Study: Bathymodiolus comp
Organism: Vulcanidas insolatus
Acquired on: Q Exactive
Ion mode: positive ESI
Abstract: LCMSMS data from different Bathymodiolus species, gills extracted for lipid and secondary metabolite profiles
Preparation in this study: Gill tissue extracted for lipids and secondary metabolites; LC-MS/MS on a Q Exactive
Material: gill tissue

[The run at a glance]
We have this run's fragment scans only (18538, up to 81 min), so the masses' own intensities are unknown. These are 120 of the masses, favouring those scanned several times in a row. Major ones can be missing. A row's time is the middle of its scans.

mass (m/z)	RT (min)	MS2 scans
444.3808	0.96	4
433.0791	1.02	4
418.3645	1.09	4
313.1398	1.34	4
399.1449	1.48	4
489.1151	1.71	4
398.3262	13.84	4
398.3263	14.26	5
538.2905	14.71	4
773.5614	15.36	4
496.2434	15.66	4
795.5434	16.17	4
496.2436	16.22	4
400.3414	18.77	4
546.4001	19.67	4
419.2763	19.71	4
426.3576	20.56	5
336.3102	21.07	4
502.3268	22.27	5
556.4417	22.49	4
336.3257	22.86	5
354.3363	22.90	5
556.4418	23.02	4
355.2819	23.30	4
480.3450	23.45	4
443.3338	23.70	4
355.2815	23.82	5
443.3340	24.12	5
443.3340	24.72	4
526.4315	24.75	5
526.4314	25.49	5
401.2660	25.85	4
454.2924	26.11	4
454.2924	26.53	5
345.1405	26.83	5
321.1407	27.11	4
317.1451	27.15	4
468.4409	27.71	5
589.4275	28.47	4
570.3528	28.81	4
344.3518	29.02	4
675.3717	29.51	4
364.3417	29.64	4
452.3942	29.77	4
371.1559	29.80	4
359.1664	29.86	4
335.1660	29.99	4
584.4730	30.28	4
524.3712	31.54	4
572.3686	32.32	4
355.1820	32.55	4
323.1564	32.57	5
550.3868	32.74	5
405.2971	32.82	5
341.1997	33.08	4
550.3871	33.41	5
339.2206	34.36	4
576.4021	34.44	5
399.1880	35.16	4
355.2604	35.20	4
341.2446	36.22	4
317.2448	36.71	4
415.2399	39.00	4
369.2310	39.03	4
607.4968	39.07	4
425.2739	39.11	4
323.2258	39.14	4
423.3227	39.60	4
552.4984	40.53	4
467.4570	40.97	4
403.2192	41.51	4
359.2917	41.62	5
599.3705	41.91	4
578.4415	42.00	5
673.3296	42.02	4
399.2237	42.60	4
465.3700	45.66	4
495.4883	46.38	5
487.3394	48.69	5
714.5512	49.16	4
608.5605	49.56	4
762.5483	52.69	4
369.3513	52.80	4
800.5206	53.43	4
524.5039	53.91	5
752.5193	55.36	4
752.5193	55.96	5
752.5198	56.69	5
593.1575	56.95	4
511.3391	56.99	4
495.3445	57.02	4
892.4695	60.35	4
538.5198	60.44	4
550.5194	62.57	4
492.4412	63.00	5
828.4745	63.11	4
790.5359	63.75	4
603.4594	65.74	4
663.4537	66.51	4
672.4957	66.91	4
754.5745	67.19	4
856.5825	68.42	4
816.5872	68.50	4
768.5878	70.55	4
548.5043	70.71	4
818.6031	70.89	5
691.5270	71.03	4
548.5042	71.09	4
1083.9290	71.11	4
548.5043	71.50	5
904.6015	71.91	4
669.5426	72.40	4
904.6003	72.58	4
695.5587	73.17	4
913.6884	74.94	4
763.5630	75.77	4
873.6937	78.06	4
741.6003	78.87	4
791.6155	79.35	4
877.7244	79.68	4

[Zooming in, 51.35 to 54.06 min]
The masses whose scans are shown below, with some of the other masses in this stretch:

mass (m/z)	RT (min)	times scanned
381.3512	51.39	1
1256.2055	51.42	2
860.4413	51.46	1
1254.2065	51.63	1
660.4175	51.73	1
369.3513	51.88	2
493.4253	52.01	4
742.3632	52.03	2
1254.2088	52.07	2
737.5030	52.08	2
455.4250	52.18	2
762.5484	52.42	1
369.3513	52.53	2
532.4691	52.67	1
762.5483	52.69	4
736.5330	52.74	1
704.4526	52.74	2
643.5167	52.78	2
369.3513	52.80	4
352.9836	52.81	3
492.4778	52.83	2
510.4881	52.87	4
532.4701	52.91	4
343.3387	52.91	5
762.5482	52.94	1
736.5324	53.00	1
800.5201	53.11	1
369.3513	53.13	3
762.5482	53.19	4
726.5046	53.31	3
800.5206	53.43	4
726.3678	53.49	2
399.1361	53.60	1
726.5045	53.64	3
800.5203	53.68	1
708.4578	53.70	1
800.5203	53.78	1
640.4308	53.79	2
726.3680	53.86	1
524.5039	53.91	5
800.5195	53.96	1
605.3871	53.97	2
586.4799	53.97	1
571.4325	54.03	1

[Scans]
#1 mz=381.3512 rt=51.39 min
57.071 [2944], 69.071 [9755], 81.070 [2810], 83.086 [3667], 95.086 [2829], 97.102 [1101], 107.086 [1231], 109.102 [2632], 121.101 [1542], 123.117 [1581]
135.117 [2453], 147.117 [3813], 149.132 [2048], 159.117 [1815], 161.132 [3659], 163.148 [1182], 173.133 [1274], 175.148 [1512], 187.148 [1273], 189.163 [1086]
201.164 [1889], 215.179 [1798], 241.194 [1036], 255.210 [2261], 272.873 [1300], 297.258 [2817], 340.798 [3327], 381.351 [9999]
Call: The ion is C28H45+. Likely class: Steroids and steroid derivatives.
Structure candidates for C28H46O [M+H-H2O]+, most likely first:
  24-Methylenecholesterol, C=C(CCC(C)C1CCC2C3CC=C4CC(O)CCC4(C)C3CCC12C)C(C)C, p=12%
  other, p=88%
Peak assignments:
  57.071 = C4H9+
  69.071 = C5H9+
  81.070 = C6H9+
  83.086 = C6H11+
  95.086 = C7H11+
  97.102 = C7H13+
  107.086 = C8H11+
  109.102 = C8H13+
  121.101 = C9H13+
  123.117 = C9H15+
  135.117 = C10H15+
  147.117 = C11H15+
  149.132 = C11H17+
  159.117 = C12H15+
  161.132 = C12H17+
  163.148 = C12H19+
  173.133 = C13H17+
  175.148 = C13H19+
  187.148 = C14H19+
  189.163 = C14H21+
  201.164 = C15H21+
  215.179 = C16H23+
  381.351 = precursor

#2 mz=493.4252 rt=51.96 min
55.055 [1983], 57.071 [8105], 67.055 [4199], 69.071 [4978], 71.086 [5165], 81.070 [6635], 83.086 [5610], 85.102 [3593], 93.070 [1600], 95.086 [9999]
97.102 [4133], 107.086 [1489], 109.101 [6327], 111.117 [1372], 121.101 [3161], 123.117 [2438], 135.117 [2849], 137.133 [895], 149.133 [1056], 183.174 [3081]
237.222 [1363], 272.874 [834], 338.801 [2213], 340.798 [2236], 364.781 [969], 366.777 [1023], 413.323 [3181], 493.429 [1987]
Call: Tentative composition C31H57O4+.
Peak assignments:
  55.055 = C4H7+
  57.071 = C4H9+
  67.055 = C5H7+
  69.071 = C5H9+
  71.086 = C5H11+
  81.070 = C6H9+
  83.086 = C6H11+
  85.102 = C6H13+
  93.070 = C7H9+
  95.086 = C7H11+
  97.102 = C7H13+
  107.086 = C8H11+
  109.101 = C8H13+
  111.117 = C8H15+
  121.101 = C9H13+
  123.117 = C9H15+
  135.117 = C10H15+
  137.133 = C10H17+
  149.133 = C11H17+
  183.174 = C12H23O+
  237.222 = C16H29O+
  493.429 = precursor

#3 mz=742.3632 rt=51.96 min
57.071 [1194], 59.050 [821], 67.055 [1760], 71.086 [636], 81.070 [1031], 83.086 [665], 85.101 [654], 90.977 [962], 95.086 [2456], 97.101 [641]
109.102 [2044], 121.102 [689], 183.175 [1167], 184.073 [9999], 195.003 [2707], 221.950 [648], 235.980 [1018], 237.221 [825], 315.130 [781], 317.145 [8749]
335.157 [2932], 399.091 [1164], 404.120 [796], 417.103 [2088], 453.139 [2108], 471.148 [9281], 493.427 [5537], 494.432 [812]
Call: Low-mass fragments fit 121.102 C9H13+, 109.102 C8H13+, 97.101 C7H13+, 95.086 C7H11+, 85.101 C6H13+, 81.070 C6H9+, 71.086 C5H11+, 67.055 C5H7+. Formula: undetermined. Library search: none.

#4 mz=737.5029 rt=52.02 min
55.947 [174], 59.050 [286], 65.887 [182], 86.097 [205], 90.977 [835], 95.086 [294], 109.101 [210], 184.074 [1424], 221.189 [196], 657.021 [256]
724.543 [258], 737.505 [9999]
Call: Low-mass fragments fit 109.101 C8H13+, 95.086 C7H11+, 86.097 C5H12N+, 59.050 C3H7O+. Formula: undetermined. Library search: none.

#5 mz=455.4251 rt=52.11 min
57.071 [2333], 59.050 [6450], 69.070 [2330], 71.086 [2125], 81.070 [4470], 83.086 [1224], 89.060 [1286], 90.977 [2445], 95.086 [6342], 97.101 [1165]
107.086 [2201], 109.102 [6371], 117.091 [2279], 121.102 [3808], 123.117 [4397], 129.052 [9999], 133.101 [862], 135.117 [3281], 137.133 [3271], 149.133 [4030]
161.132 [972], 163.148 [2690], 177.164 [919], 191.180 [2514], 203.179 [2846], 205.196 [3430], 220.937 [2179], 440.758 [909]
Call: Likely formula C32H54O ([M+H]+, ion C32H55O+). Likely class: Prenol lipids.
Peak assignments:
  57.071 = C4H9+
  59.050 = C3H7O+
  69.070 = C5H9+
  71.086 = C5H11+
  81.070 = C6H9+
  83.086 = C6H11+
  95.086 = C7H11+
  97.101 = C7H13+
  107.086 = C8H11+
  109.102 = C8H13+
  121.102 = C9H13+
  123.117 = C9H15+
  133.101 = C10H13+
  135.117 = C10H15+
  137.133 = C10H17+
  149.133 = C11H17+
  161.132 = C12H17+
  163.148 = C12H19+
  177.164 = C13H21+
  191.180 = C14H23+
  203.179 = C15H23+
  205.196 = C15H25+

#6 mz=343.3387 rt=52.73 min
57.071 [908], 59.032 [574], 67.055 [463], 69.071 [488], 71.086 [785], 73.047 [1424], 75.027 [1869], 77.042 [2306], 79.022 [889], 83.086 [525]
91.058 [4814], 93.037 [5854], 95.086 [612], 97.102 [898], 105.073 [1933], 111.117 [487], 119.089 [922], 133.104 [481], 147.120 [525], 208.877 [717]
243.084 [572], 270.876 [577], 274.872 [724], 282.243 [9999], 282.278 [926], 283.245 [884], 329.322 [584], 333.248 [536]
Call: Low-mass fragments fit 97.102 C7H13+, 95.086 C7H11+, 83.086 C6H11+, 71.086 C5H11+, 57.071 C4H9+. Formula: undetermined. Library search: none.

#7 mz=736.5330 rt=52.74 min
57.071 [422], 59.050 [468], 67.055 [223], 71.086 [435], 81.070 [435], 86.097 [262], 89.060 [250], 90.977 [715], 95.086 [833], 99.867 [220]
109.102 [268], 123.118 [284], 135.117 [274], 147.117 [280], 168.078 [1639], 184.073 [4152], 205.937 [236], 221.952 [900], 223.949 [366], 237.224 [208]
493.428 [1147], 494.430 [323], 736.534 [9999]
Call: Low-mass fragments fit 147.117 C11H15+, 135.117 C10H15+, 123.118 C9H15+, 109.102 C8H13+, 95.086 C7H11+, 89.060 C4H9O2+, 86.097 C5H12N+, 81.070 C6H9+, 71.086 C5H11+, 67.055 C5H7+. Formula: undetermined. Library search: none.

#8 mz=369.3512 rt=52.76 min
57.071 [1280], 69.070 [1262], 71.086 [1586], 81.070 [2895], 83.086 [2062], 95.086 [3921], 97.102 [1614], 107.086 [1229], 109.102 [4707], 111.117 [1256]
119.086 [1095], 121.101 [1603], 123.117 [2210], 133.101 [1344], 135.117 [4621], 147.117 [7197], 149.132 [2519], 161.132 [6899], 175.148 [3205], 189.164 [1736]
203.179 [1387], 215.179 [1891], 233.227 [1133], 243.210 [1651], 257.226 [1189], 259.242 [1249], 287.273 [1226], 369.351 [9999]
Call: Tentatively 5-beta-cholestan-3-beta,6-beta-diol, CC(C)CCCC(C)C1CCC2C3CC(O)C4CC(O)CCC4(C)C3CCC12C or a related isomer (C27H48O2, [M+H-2H2O]+). Likely class: Steroids and steroid derivatives.
Peak assignments:
  57.071 = C4H9+
  69.070 = C5H9+
  71.086 = C5H11+
  81.070 = C6H9+
  83.086 = C6H11+
  95.086 = C7H11+
  97.102 = C7H13+
  107.086 = C8H11+
  109.102 = C8H13+
  111.117 = C8H15+
  119.086 = C9H11+
  121.101 = C9H13+
  123.117 = C9H15+
  133.101 = C10H13+
  135.117 = C10H15+
  147.117 = C11H15+
  149.132 = C11H17+
  161.132 = C12H17+
  175.148 = C13H19+
  189.164 = C14H21+
  203.179 = C15H23+
  233.227 = C17H29+
  369.351 = precursor

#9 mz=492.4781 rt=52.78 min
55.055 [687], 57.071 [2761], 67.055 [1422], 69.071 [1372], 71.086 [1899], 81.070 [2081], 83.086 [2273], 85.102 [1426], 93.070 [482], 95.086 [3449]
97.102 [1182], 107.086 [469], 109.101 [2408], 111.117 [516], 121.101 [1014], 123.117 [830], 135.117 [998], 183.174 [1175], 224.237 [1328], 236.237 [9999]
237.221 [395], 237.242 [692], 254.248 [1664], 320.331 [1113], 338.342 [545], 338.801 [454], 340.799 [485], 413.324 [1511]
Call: Tentative composition C32H62NO2+. This scan alone may not settle the call.
Peak assignments:
  55.055 = C4H7+
  57.071 = C4H9+
  67.055 = C5H7+
  69.071 = C5H9+
  71.086 = C5H11+
  81.070 = C6H9+
  83.086 = C6H11+
  85.102 = C6H13+
  93.070 = C7H9+
  95.086 = C7H11+
  97.102 = C7H13+
  107.086 = C8H11+
  109.101 = C8H13+
  111.117 = C8H15+
  121.101 = C9H13+
  123.117 = C9H15+
  135.117 = C10H15+
  183.174 = C12H23O+
  224.237 = C15H30N+
  236.237 = C16H30N+
  254.248 = C16H32NO+
  320.331 = C22H42N+
  338.342 = C22H44NO+

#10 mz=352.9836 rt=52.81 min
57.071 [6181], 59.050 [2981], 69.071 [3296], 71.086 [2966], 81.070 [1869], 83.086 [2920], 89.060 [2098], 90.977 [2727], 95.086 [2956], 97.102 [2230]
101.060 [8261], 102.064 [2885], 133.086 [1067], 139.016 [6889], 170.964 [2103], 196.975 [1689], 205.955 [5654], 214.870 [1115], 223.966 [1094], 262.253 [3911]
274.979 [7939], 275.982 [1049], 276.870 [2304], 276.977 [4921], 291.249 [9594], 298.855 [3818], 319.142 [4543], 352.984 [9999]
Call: Low-mass fragments fit 133.086 C6H13O3+, 101.060 C5H9O2+, 97.102 C7H13+, 95.086 C7H11+, 89.060 C4H9O2+, 83.086 C6H11+, 81.070 C6H9+, 71.086 C5H11+, 69.071 C5H9+, 59.050 C3H7O+. Often a marker: 89.060 (polyethylene glycol unit); isomers are possible. Formula: undetermined. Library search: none.

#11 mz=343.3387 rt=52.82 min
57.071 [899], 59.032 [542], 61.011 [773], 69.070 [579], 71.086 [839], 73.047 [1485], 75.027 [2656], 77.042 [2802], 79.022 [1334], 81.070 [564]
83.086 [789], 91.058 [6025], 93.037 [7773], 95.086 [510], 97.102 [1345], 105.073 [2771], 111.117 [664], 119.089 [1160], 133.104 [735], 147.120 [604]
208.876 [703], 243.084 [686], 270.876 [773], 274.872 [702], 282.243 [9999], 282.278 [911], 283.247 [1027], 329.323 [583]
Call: Low-mass fragments fit 111.117 C8H15+, 97.102 C7H13+, 95.086 C7H11+, 83.086 C6H11+, 81.070 C6H9+, 71.086 C5H11+, 69.070 C5H9+. Formula: undetermined. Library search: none.

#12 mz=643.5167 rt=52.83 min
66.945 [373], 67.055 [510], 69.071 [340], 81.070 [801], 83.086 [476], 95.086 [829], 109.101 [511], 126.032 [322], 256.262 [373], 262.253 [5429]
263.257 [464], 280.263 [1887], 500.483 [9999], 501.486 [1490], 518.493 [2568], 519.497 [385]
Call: The ion is C36H72N2O5P+.

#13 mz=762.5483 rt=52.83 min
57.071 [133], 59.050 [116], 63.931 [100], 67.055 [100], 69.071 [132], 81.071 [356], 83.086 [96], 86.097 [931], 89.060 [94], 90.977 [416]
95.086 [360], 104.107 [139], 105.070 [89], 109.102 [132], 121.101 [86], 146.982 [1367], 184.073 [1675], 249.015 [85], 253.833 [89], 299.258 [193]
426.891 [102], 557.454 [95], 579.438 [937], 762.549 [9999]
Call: Low-mass fragments fit 121.101 C9H13+, 109.102 C8H13+, 105.070 C8H9+, 104.107 C5H14NO+, 95.086 C7H11+, 89.060 C4H9O2+, 86.097 C5H12N+, 81.071 C6H9+, 69.071 C5H9+, 67.055 C5H7+, 59.050 C3H7O+. Formula: undetermined. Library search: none.

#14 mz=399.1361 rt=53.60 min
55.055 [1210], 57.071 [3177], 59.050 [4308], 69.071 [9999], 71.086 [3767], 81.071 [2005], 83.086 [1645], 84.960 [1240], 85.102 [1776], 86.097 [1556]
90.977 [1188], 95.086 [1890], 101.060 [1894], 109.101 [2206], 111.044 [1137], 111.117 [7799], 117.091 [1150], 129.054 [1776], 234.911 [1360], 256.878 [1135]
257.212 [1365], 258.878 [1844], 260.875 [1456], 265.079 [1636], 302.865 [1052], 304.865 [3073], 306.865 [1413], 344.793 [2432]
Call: Low-mass fragments fit 117.091 C6H13O2+, 111.117 C8H15+, 111.044 C6H7O2+, 109.101 C8H13+, 101.060 C5H9O2+, 95.086 C7H11+, 86.097 C5H12N+, 85.102 C6H13+, 83.086 C6H11+, 81.071 C6H9+, 71.086 C5H11+, 69.071 C5H9+. Often a marker: 86.097 (leucine or isoleucine immonium); isomers are possible. Formula: undetermined. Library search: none.

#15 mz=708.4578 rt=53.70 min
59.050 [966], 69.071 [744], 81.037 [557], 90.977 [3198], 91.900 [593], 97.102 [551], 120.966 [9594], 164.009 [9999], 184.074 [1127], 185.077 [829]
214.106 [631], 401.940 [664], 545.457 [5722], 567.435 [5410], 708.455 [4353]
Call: The ion is C37H68NNaO8P+. This ion alone may not settle the call.

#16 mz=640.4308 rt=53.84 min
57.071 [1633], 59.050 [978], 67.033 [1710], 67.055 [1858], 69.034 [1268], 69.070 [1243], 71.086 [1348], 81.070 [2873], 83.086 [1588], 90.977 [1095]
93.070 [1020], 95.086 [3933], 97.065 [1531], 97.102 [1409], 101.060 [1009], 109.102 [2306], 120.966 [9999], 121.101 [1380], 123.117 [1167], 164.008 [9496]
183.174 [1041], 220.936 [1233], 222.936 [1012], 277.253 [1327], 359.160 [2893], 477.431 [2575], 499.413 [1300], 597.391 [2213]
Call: The ion is C33H64NNaO7P+. Likely class: Glycerophospholipids.
Peak assignments:
  57.071 = C4H9+
  59.050 = C3H7O+
  67.055 = C5H7+
  69.034 = C4H5O+
  69.070 = C5H9+
  71.086 = C5H11+
  81.070 = C6H9+
  83.086 = C6H11+
  93.070 = C7H9+
  95.086 = C7H11+
  97.065 = C6H9O+
  97.102 = C7H13+
  101.060 = C5H9O2+
  109.102 = C8H13+
  121.101 = C9H13+
  123.117 = C9H15+
  164.008 = C2H8NNaO4P+
  183.174 = C12H23O+
  277.253 = C19H33O+
  359.160 = C15H29NaO6P+
  499.413 = C31H56NaO3+
  597.391 = C31H59NaO7P+

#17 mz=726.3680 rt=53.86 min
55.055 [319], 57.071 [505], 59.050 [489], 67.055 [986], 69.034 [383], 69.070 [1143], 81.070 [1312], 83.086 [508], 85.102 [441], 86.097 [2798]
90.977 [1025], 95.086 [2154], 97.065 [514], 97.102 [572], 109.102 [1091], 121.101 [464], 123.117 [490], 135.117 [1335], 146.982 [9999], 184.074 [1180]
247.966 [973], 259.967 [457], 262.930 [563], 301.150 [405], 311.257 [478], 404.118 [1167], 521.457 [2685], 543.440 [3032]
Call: Low-mass fragments fit 109.102 C8H13+, 97.102 C7H13+, 97.065 C6H9O+, 95.086 C7H11+, 86.097 C5H12N+, 83.086 C6H11+, 81.070 C6H9+, 69.070 C5H9+, 67.055 C5H7+. Formula: undetermined. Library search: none.

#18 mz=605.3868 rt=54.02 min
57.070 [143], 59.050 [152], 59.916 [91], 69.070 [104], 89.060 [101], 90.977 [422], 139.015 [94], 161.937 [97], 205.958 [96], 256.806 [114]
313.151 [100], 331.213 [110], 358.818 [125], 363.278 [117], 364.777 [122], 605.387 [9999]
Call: Low-mass fragments fit 89.060 C4H9O2+, 69.070 C5H9+, 59.050 C3H7O+, 57.070 C4H9+. Often a marker: 89.060 (polyethylene glycol unit); isomers are possible. Formula: undetermined. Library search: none.

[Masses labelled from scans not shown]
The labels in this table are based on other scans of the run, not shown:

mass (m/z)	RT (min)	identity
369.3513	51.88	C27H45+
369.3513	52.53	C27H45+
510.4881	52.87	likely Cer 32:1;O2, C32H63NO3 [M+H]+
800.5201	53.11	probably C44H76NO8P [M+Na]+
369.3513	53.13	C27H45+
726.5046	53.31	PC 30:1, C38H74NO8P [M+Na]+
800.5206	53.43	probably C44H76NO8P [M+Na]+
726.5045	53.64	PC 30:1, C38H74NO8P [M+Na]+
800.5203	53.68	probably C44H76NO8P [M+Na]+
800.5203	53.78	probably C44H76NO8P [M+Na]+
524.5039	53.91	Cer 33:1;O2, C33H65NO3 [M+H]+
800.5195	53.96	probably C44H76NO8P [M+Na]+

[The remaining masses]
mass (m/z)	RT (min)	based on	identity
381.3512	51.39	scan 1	C28H45+
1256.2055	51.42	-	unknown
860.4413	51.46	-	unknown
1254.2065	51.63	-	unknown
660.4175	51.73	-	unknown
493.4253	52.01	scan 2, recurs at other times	tentatively C31H57O4+ (perhaps background, or a peak's tail)
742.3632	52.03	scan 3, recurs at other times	unknown (perhaps background, or a peak's tail)
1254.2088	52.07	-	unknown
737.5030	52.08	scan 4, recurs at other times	unknown (perhaps background, or a peak's tail)
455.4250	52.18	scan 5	probably C32H54O [M+H]+
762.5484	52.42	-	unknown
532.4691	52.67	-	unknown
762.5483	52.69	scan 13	unknown
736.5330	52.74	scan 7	unknown
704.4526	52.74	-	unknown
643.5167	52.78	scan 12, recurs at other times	probably C36H72N2O5P+ (perhaps background, or a peak's tail)
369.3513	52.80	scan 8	tentatively 5-beta-cholestan-3-beta,6-beta-diol or an isomer, C27H48O2 [M+H-2H2O]+
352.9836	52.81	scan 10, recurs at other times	unknown (perhaps background, or a peak's tail)
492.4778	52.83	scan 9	tentatively C32H62NO2+
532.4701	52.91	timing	probably [M+Na]+ of the molecule that gives 510.4881 (likely Cer 32:1;O2)
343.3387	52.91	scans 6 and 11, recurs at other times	unknown (perhaps background, or a peak's tail)
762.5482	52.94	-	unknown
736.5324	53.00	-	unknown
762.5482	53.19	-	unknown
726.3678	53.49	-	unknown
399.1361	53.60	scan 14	unknown
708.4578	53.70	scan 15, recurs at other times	probably C37H68NNaO8P+ (perhaps background, or a peak's tail)
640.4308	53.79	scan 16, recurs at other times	C33H64NNaO7P+ (perhaps background, or a peak's tail)
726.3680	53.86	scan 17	unknown
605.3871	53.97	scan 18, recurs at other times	unknown (perhaps background, or a peak's tail)
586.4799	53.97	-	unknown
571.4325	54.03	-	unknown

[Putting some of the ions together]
- At 52.87 min, 2 masses probably come from one molecule, likely Cer 32:1;O2 (C32H63NO3): 510.4881 [M+H]+ and 532.4701 [M+Na]+.